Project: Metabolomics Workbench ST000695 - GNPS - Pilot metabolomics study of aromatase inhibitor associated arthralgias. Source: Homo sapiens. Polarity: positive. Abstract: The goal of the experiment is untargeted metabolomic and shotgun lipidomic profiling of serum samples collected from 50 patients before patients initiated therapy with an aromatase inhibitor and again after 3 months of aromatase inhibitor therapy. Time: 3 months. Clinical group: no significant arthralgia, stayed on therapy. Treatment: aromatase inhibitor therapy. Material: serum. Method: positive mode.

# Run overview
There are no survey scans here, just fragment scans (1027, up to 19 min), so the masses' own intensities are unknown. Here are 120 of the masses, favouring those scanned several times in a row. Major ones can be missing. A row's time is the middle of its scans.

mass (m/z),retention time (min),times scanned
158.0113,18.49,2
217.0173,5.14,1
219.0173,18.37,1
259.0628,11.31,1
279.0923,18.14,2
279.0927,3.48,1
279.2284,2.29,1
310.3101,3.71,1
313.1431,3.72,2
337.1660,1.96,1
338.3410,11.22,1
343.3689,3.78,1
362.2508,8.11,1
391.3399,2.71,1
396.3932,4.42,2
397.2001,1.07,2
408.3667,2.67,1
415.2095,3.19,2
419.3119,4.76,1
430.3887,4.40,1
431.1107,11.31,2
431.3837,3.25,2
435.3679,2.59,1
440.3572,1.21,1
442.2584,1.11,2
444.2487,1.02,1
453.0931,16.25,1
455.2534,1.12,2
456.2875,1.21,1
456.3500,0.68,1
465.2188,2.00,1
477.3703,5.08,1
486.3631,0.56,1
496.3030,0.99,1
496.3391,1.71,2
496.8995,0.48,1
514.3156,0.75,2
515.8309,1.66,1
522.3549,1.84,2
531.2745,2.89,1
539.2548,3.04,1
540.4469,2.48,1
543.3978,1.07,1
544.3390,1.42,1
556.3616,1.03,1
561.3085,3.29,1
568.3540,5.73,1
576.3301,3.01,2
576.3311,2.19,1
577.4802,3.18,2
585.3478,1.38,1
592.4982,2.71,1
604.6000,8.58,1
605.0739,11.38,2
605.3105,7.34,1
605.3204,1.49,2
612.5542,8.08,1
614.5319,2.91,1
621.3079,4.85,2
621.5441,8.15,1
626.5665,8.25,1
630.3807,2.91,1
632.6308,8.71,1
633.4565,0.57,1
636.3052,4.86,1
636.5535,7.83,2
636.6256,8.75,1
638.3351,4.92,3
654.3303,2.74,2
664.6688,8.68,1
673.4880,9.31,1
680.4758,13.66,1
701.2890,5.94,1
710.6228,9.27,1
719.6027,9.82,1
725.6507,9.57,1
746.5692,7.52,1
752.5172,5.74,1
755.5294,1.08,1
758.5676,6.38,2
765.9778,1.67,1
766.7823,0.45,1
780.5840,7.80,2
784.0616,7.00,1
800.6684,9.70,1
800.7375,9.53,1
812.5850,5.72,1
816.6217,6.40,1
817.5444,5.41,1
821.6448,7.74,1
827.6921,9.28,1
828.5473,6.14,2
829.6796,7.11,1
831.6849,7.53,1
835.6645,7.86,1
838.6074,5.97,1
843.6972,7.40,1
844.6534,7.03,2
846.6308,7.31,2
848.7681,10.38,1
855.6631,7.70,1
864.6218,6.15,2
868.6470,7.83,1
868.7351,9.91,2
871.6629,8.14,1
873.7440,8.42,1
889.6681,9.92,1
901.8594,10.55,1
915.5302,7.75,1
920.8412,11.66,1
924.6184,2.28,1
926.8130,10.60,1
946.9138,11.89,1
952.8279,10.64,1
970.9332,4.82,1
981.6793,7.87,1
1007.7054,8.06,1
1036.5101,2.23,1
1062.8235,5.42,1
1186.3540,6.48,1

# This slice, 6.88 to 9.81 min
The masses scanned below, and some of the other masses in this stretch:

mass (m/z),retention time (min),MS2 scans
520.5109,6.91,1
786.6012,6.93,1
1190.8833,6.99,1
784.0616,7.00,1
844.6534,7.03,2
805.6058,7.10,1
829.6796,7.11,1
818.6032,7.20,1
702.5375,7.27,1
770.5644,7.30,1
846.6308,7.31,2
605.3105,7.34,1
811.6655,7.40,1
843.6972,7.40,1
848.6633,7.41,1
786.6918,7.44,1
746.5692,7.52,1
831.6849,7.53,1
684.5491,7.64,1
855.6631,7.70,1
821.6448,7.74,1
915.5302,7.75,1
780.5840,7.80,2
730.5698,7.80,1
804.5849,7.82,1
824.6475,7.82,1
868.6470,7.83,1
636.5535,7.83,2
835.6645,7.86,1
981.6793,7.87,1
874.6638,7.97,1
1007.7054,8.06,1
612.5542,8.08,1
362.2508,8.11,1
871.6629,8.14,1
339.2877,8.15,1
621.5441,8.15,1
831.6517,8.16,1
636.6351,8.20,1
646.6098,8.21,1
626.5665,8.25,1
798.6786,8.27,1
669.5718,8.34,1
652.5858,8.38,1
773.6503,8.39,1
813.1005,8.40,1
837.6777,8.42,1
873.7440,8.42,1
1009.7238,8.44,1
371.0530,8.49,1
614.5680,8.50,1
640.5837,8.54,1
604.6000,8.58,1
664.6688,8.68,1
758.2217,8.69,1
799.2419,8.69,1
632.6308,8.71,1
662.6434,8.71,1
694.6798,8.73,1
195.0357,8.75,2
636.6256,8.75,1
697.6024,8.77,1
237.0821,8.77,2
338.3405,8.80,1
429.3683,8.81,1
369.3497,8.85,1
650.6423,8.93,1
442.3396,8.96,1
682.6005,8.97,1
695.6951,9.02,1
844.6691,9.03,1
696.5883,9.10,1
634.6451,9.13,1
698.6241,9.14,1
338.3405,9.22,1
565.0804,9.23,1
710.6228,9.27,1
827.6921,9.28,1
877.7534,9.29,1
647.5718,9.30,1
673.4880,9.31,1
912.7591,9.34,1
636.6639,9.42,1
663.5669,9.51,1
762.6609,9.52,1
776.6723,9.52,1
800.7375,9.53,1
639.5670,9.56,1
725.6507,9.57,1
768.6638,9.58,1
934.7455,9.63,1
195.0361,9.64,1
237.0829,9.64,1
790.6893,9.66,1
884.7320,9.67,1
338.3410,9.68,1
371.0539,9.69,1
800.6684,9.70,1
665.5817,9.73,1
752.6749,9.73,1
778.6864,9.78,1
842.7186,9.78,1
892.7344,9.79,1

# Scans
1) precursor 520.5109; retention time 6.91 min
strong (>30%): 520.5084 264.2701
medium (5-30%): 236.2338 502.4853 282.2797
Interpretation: Likely the lipid Cer 34:1;O2 (C34H67NO3, [M+H-H2O]+).
Peak assignments: m/z 264.2701 C18H34N+ | m/z 282.2797 C18H36NO+ | m/z 520.5084 precursor

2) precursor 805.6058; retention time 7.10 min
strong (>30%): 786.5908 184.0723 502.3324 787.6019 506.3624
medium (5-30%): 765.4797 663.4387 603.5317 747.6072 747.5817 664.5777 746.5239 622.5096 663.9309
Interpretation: Tentative composition C43H86N2O9P+.
Peak assignments: m/z 184.0723 C5H15NO4P+ | m/z 502.3324 C26H49NO6P+ | m/z 506.3624 C26H53NO6P+ | m/z 663.4387 C33H64N2O9P+ | m/z 787.6019 C43H84N2O8P+ (H2O lost)

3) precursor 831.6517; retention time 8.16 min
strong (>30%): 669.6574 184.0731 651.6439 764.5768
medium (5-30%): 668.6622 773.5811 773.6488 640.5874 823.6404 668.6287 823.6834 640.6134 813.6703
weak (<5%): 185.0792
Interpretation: Tentatively the lipid PC 38:2 (C46H88NO8P, [M+NH4]+).
Peak assignments: m/z 184.0731 C5H15NO4P+ | m/z 640.5874 C39H78NO5+ | m/z 651.6439 C41H83N2O3+ | m/z 773.5811 C42H82N2O8P+ (C4H10 lost)

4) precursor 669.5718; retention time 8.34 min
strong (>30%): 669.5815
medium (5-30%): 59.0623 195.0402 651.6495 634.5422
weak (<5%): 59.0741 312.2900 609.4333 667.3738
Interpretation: Tentative composition C39H77N2O6+. Another ion of the same compound would help confirm this.

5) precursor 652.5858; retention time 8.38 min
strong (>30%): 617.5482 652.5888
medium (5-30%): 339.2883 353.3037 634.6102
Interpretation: Lipid: DG 18:1_19:1 (C40H74O5, [M+NH4]+).
Peak assignments: m/z 339.2883 C21H39O3+ | m/z 353.3037 C22H41O3+ | m/z 617.5482 C40H73O4+ (H2O + NH3 lost) | m/z 652.5888 precursor

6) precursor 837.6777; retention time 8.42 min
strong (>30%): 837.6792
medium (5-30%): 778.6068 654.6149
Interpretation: Likely the lipid SM 42:1;O2 (C47H95N2O6P, [M+Na]+).
Peak assignments: m/z 778.6068 C44H86NNaO6P+ (C3H9N lost) | m/z 837.6792 precursor

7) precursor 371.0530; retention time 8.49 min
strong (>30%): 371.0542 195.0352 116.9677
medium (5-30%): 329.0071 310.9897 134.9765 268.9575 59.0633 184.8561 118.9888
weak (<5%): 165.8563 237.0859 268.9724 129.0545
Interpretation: Likely metal adduct ion.

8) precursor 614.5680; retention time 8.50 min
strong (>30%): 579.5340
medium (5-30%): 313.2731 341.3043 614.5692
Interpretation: Likely formula C37H72O5 ([M+NH4]+, ion C37H76NO5+). Class: Glycerolipids.
Peak assignments: m/z 313.2731 C19H37O3+ | m/z 341.3043 C21H41O3+ | m/z 579.5340 C37H71O4+ (H2O + NH3 lost) | m/z 614.5692 precursor

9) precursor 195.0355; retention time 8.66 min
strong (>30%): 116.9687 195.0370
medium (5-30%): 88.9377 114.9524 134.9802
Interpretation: Likely inorganic or metal-containing ion.

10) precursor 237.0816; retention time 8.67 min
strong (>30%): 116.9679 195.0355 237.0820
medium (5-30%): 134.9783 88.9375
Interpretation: Likely inorganic or metal-containing ion.

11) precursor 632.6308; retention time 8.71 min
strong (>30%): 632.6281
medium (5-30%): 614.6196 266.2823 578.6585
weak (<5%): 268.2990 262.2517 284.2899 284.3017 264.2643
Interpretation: Likely inorganic or metal-containing ion. A better scan would help confirm this.

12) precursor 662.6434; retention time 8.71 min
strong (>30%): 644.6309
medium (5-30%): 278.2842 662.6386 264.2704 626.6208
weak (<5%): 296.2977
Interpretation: Tentatively the lipid Cer 43:2;O2 (C43H83NO3, [M+H]+).
Peak assignments: m/z 264.2704 C18H34N+ | m/z 278.2842 C19H36N+ | m/z 626.6208 C43H80NO+ (2 H2O lost) | m/z 644.6309 C43H82NO2+ (H2O lost) | m/z 662.6386 precursor

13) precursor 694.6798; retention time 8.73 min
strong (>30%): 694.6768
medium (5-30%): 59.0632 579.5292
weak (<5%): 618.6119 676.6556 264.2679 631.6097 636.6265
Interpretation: Likely inorganic or metal-containing ion.

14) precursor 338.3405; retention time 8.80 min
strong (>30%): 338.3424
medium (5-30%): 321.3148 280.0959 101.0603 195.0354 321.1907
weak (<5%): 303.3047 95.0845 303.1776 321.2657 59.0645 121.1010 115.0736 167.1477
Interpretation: Likely formula C22H43NO ([M+H]+, ion C22H44NO+).

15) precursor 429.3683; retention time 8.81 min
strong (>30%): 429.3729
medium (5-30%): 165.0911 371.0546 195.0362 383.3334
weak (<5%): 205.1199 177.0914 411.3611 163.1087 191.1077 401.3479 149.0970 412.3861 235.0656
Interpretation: Likely formula C29H48O2 ([M+H]+, ion C29H49O2+).

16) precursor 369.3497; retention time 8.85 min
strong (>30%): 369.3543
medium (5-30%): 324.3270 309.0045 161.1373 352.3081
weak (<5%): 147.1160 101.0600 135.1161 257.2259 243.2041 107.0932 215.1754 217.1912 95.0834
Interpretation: Ion formula C27H45+; adduct and structure open. A better scan would help confirm this.

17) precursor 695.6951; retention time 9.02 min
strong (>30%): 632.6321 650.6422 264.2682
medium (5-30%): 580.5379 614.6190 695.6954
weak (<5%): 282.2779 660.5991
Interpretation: Tentative composition C44H91N2O3+.
Peak assignments: m/z 264.2682 C18H34N+ | m/z 282.2779 C18H36NO+ | m/z 632.6321 C42H82NO2+ | m/z 650.6422 C42H84NO3+ (C2H7N lost) | m/z 695.6954 precursor

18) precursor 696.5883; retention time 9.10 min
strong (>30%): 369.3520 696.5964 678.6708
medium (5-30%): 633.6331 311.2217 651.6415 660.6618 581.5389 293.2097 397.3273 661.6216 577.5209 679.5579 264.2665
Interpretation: Tentative composition C45H78NO4+. The call may need more than this one scan.
Peak assignments: m/z 293.2097 C18H29O3+ | m/z 311.2217 C18H31O4+ | m/z 369.3520 C27H45+ | m/z 577.5209 C37H69O4+ | m/z 696.5964 precursor

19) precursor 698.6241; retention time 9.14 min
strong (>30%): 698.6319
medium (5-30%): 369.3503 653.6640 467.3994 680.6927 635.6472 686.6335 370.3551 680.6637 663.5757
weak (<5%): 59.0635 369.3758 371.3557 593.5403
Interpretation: Tentative composition C42H84NO6+. A better scan would help confirm this.

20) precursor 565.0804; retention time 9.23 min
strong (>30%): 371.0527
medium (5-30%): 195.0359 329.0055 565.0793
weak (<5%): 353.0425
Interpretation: Tentative formulas, best first: C27H22N2O8PS+, score 0.13.

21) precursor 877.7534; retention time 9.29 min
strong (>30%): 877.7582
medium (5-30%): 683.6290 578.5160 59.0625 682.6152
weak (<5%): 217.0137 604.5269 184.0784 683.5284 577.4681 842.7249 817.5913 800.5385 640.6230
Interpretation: Tentative composition C53H101N2O7+. Another ion of the same compound would help confirm this.
Peak assignments: m/z 578.5160 C36H68NO4+ | m/z 640.6230 C40H82NO4+ | m/z 842.7249 C53H96NO6+ (H2O + NH3 lost) | m/z 877.7582 precursor

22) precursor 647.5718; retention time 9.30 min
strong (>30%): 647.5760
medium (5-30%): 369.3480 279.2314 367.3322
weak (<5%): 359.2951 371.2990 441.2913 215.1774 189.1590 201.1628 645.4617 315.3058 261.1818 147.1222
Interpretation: Tentative composition C45H75O2+. A better scan would help confirm this.

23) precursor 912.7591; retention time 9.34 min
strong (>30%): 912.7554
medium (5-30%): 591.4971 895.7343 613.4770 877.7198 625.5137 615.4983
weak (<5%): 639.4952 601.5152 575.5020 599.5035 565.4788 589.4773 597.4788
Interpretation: Losses from the precursor: NH3 to 895.7343. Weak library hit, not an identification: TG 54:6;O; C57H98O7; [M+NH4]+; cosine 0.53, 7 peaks. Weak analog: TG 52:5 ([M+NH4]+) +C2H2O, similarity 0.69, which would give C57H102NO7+.

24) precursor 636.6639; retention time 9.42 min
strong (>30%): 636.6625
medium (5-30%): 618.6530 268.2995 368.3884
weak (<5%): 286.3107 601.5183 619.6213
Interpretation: [M+H]+ of C42H85NO2; a weak lead is N-[(2S,3R)-3-hydroxyoctadecan-2-yl]tetracosanamide, CCCCCCCCCCCCCCCCCCCCCCCC(=O)NC(C)C(O)CCCCCCCCCCCCCCC or something close to it.
Peak assignments: m/z 268.2995 C18H38N+ | m/z 286.3107 C18H40NO+ | m/z 368.3884 C24H50NO+ | m/z 618.6530 C42H84NO+ (H2O lost) | m/z 636.6625 precursor

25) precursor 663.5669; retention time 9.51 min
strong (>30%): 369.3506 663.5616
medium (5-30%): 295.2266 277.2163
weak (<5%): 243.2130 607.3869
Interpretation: Tentative formulas, best first: C45H75O3+, score 0.54; C40H75N2O5+, score 0.15. The first would be C45H74O3 as [M+H]+. Under C45H75O3+: assigned ions: 369.3506 C27H45+, 295.2266 C18H31O3+, 277.2163 C18H29O2+, 243.2130 C18H27+.

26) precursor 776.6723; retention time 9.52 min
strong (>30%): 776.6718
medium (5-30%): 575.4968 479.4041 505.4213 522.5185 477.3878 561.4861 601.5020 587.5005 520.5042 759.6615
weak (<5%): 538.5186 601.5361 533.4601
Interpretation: Ion formula C48H90NO6+; adduct and structure open. A better scan would help confirm this.

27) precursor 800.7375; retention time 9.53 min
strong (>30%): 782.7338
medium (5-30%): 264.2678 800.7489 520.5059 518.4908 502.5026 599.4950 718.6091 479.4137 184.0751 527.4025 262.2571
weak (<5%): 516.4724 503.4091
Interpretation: Likely formula C52H97NO4 ([M+H]+, ion C52H98NO4+).
Structure candidates for C52H97NO4 [M+H]+, most likely first: 0.18 CCCCCC=CCC=CCCCCCCCC(=O)OCC(NC(=O)CCCCCCCCCCCCCCC)C(O)C=CCCCCCCCCCCCCC (in silico) | 0.82 not listed
Peak assignments: m/z 184.0751 C12H10NO+ | m/z 264.2678 C18H34N+ | m/z 479.4137 C30H55O4+ | m/z 502.5026 C34H64NO+ | m/z 503.4091 C32H55O4+ | m/z 518.4908 C34H64NO2+ | m/z 520.5059 C34H66NO2+ | m/z 782.7338 C52H96NO3+ (H2O lost) | m/z 800.7489 precursor

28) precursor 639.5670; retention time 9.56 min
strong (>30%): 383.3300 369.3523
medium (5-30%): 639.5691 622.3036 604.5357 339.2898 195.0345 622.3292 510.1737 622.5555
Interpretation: Tentative composition C43H75O3+. Another ion of the same compound would help confirm this.
Peak assignments: m/z 339.2898 C21H39O3+ | m/z 369.3523 C27H45+ | m/z 383.3300 C27H43O+ | m/z 639.5691 precursor

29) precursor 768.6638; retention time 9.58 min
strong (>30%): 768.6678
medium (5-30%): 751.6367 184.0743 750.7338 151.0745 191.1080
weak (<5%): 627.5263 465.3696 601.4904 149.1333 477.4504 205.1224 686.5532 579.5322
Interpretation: Fragments with one fitting formula: 149.1333 C11H17+.

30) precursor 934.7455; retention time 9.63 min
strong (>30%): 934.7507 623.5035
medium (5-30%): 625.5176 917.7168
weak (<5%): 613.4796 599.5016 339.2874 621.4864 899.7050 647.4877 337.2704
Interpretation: Likely formula C59H96O7 ([M+NH4]+, ion C59H100NO7+).
Peak assignments: m/z 339.2874 C21H39O3+ | m/z 599.5016 C39H67O4+ | m/z 613.4796 C39H65O5+ | m/z 621.4864 C41H65O4+ | m/z 623.5035 C41H67O4+ | m/z 625.5176 C41H69O4+ | m/z 647.4877 C39H67O7+ | m/z 917.7168 C59H97O7+ (NH3 lost) | m/z 934.7507 precursor

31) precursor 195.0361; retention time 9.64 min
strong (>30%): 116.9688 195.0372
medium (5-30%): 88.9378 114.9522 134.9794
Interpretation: Likely inorganic or metal-containing ion.

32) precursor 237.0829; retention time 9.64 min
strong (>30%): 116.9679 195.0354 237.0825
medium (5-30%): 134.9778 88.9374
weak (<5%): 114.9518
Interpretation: Likely inorganic or metal-containing ion.

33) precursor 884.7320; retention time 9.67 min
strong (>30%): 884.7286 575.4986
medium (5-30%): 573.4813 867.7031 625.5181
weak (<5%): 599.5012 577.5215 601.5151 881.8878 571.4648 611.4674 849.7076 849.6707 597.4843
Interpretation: Ion formula C55H98NO7+; adduct and structure open.

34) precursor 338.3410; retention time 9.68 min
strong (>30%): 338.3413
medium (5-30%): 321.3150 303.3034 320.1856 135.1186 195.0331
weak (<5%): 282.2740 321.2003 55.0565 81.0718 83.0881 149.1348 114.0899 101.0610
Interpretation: Likely the lipid FA 22:1 amide (C22H43NO, [M+H]+).

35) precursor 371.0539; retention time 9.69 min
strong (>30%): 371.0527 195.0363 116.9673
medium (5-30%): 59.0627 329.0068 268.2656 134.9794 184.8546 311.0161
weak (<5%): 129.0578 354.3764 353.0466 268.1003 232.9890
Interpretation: Likely metal adduct ion. A better scan would help confirm this.

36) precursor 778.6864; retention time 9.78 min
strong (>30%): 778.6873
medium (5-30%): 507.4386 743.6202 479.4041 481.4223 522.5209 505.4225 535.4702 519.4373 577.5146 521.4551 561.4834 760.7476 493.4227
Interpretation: Ion formula C48H92NO6+; adduct and structure open.
Peak assignments: m/z 481.4223 C30H57O4+ | m/z 493.4227 C31H57O4+ | m/z 505.4225 C32H57O4+ | m/z 507.4386 C32H59O4+ | m/z 519.4373 C33H59O4+ | m/z 521.4551 C33H61O4+ | m/z 522.5209 C34H68NO2+ | m/z 535.4702 C34H63O4+ | m/z 778.6873 precursor

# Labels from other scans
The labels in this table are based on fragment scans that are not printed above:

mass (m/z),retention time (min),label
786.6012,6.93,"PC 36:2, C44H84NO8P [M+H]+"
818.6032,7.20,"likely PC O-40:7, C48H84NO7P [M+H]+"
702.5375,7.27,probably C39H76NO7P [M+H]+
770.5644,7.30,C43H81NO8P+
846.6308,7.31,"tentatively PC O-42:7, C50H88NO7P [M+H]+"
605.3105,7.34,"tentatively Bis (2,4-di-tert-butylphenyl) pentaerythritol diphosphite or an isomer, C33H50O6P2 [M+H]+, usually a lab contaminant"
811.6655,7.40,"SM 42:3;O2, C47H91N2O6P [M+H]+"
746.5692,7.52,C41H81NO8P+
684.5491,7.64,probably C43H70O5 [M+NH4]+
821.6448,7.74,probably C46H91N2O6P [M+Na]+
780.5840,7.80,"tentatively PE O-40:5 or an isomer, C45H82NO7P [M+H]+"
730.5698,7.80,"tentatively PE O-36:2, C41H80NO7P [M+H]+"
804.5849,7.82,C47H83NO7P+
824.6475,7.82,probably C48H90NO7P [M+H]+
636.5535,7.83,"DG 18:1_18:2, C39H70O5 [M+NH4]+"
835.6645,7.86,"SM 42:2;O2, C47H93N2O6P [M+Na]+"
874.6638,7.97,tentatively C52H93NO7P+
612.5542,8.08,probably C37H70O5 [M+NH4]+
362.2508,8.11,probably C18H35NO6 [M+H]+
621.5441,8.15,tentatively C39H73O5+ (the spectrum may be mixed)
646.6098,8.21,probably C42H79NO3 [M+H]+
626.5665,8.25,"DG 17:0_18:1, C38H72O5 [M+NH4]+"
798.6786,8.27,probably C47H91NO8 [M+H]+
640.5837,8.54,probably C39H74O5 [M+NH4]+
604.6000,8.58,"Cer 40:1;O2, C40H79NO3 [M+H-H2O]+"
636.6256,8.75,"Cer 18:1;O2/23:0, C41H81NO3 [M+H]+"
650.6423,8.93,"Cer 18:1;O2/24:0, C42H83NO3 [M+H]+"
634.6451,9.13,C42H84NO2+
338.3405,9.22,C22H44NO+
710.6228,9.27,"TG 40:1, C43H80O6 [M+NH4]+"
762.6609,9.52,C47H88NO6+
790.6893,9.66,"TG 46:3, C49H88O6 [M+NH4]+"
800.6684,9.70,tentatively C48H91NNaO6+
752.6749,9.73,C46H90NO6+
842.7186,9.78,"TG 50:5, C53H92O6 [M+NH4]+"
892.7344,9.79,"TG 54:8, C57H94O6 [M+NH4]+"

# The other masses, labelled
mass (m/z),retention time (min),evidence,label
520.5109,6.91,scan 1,"likely Cer 34:1;O2, C34H67NO3 [M+H-H2O]+"
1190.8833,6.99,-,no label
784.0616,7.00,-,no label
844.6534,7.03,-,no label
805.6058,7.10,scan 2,tentatively C43H86N2O9P+
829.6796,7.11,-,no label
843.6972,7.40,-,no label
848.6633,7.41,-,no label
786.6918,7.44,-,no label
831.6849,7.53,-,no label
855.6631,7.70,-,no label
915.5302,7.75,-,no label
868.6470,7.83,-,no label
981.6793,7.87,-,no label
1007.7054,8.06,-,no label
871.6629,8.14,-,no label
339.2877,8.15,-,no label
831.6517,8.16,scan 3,"tentatively PC 38:2, C46H88NO8P [M+NH4]+"
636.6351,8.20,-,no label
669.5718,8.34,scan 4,tentatively C39H77N2O6+
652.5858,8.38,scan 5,"DG 18:1_19:1, C40H74O5 [M+NH4]+"
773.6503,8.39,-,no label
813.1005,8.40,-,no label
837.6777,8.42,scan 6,"likely SM 42:1;O2, C47H95N2O6P [M+Na]+"
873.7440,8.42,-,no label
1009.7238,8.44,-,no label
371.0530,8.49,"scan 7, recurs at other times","probably a metal adduct ion (perhaps background, or a peak's tail)"
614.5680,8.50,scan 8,probably C37H72O5 [M+NH4]+
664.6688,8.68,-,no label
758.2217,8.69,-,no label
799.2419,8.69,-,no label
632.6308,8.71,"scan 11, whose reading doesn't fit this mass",no label
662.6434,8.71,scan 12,"tentatively Cer 43:2;O2, C43H83NO3 [M+H]+"
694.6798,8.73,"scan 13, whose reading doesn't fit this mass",no label
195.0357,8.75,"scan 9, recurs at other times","probably an inorganic or metal-containing ion (perhaps background, or a peak's tail)"
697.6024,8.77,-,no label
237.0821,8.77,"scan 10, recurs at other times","probably an inorganic or metal-containing ion (perhaps background, or a peak's tail)"
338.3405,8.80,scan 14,probably C22H43NO [M+H]+
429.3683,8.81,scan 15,probably C29H48O2 [M+H]+
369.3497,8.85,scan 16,probably C27H45+
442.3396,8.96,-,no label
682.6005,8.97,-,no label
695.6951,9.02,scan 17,tentatively C44H91N2O3+
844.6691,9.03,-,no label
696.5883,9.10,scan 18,tentatively C45H78NO4+
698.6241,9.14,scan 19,tentatively C42H84NO6+
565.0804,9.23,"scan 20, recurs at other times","no label (perhaps background, or a peak's tail)"
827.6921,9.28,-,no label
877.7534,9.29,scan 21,tentatively C53H101N2O7+
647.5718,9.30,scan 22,tentatively C45H75O2+
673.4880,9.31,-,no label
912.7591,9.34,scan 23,no label
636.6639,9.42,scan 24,"tentatively N-[(2S,3R)-3-hydroxyoctadecan-2-yl]tetracosanamide or an isomer, C42H85NO2 [M+H]+"
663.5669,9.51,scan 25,no label
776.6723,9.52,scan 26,probably C48H90NO6+
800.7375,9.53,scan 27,probably C52H97NO4 [M+H]+
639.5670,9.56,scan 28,tentatively C43H75O3+
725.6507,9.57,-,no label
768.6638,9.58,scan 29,no label
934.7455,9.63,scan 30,probably C59H96O7 [M+NH4]+
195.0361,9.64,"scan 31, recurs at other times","probably an inorganic or metal-containing ion (perhaps background, or a peak's tail)"
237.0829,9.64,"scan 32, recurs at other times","probably an inorganic or metal-containing ion (perhaps background, or a peak's tail)"
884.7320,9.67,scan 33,probably C55H98NO7+
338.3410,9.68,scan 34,"likely FA 22:1 amide, C22H43NO [M+H]+, usually a lab contaminant"
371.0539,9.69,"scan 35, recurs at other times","probably a metal adduct ion (perhaps background, or a peak's tail)"
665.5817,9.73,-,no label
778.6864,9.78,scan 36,C48H92NO6+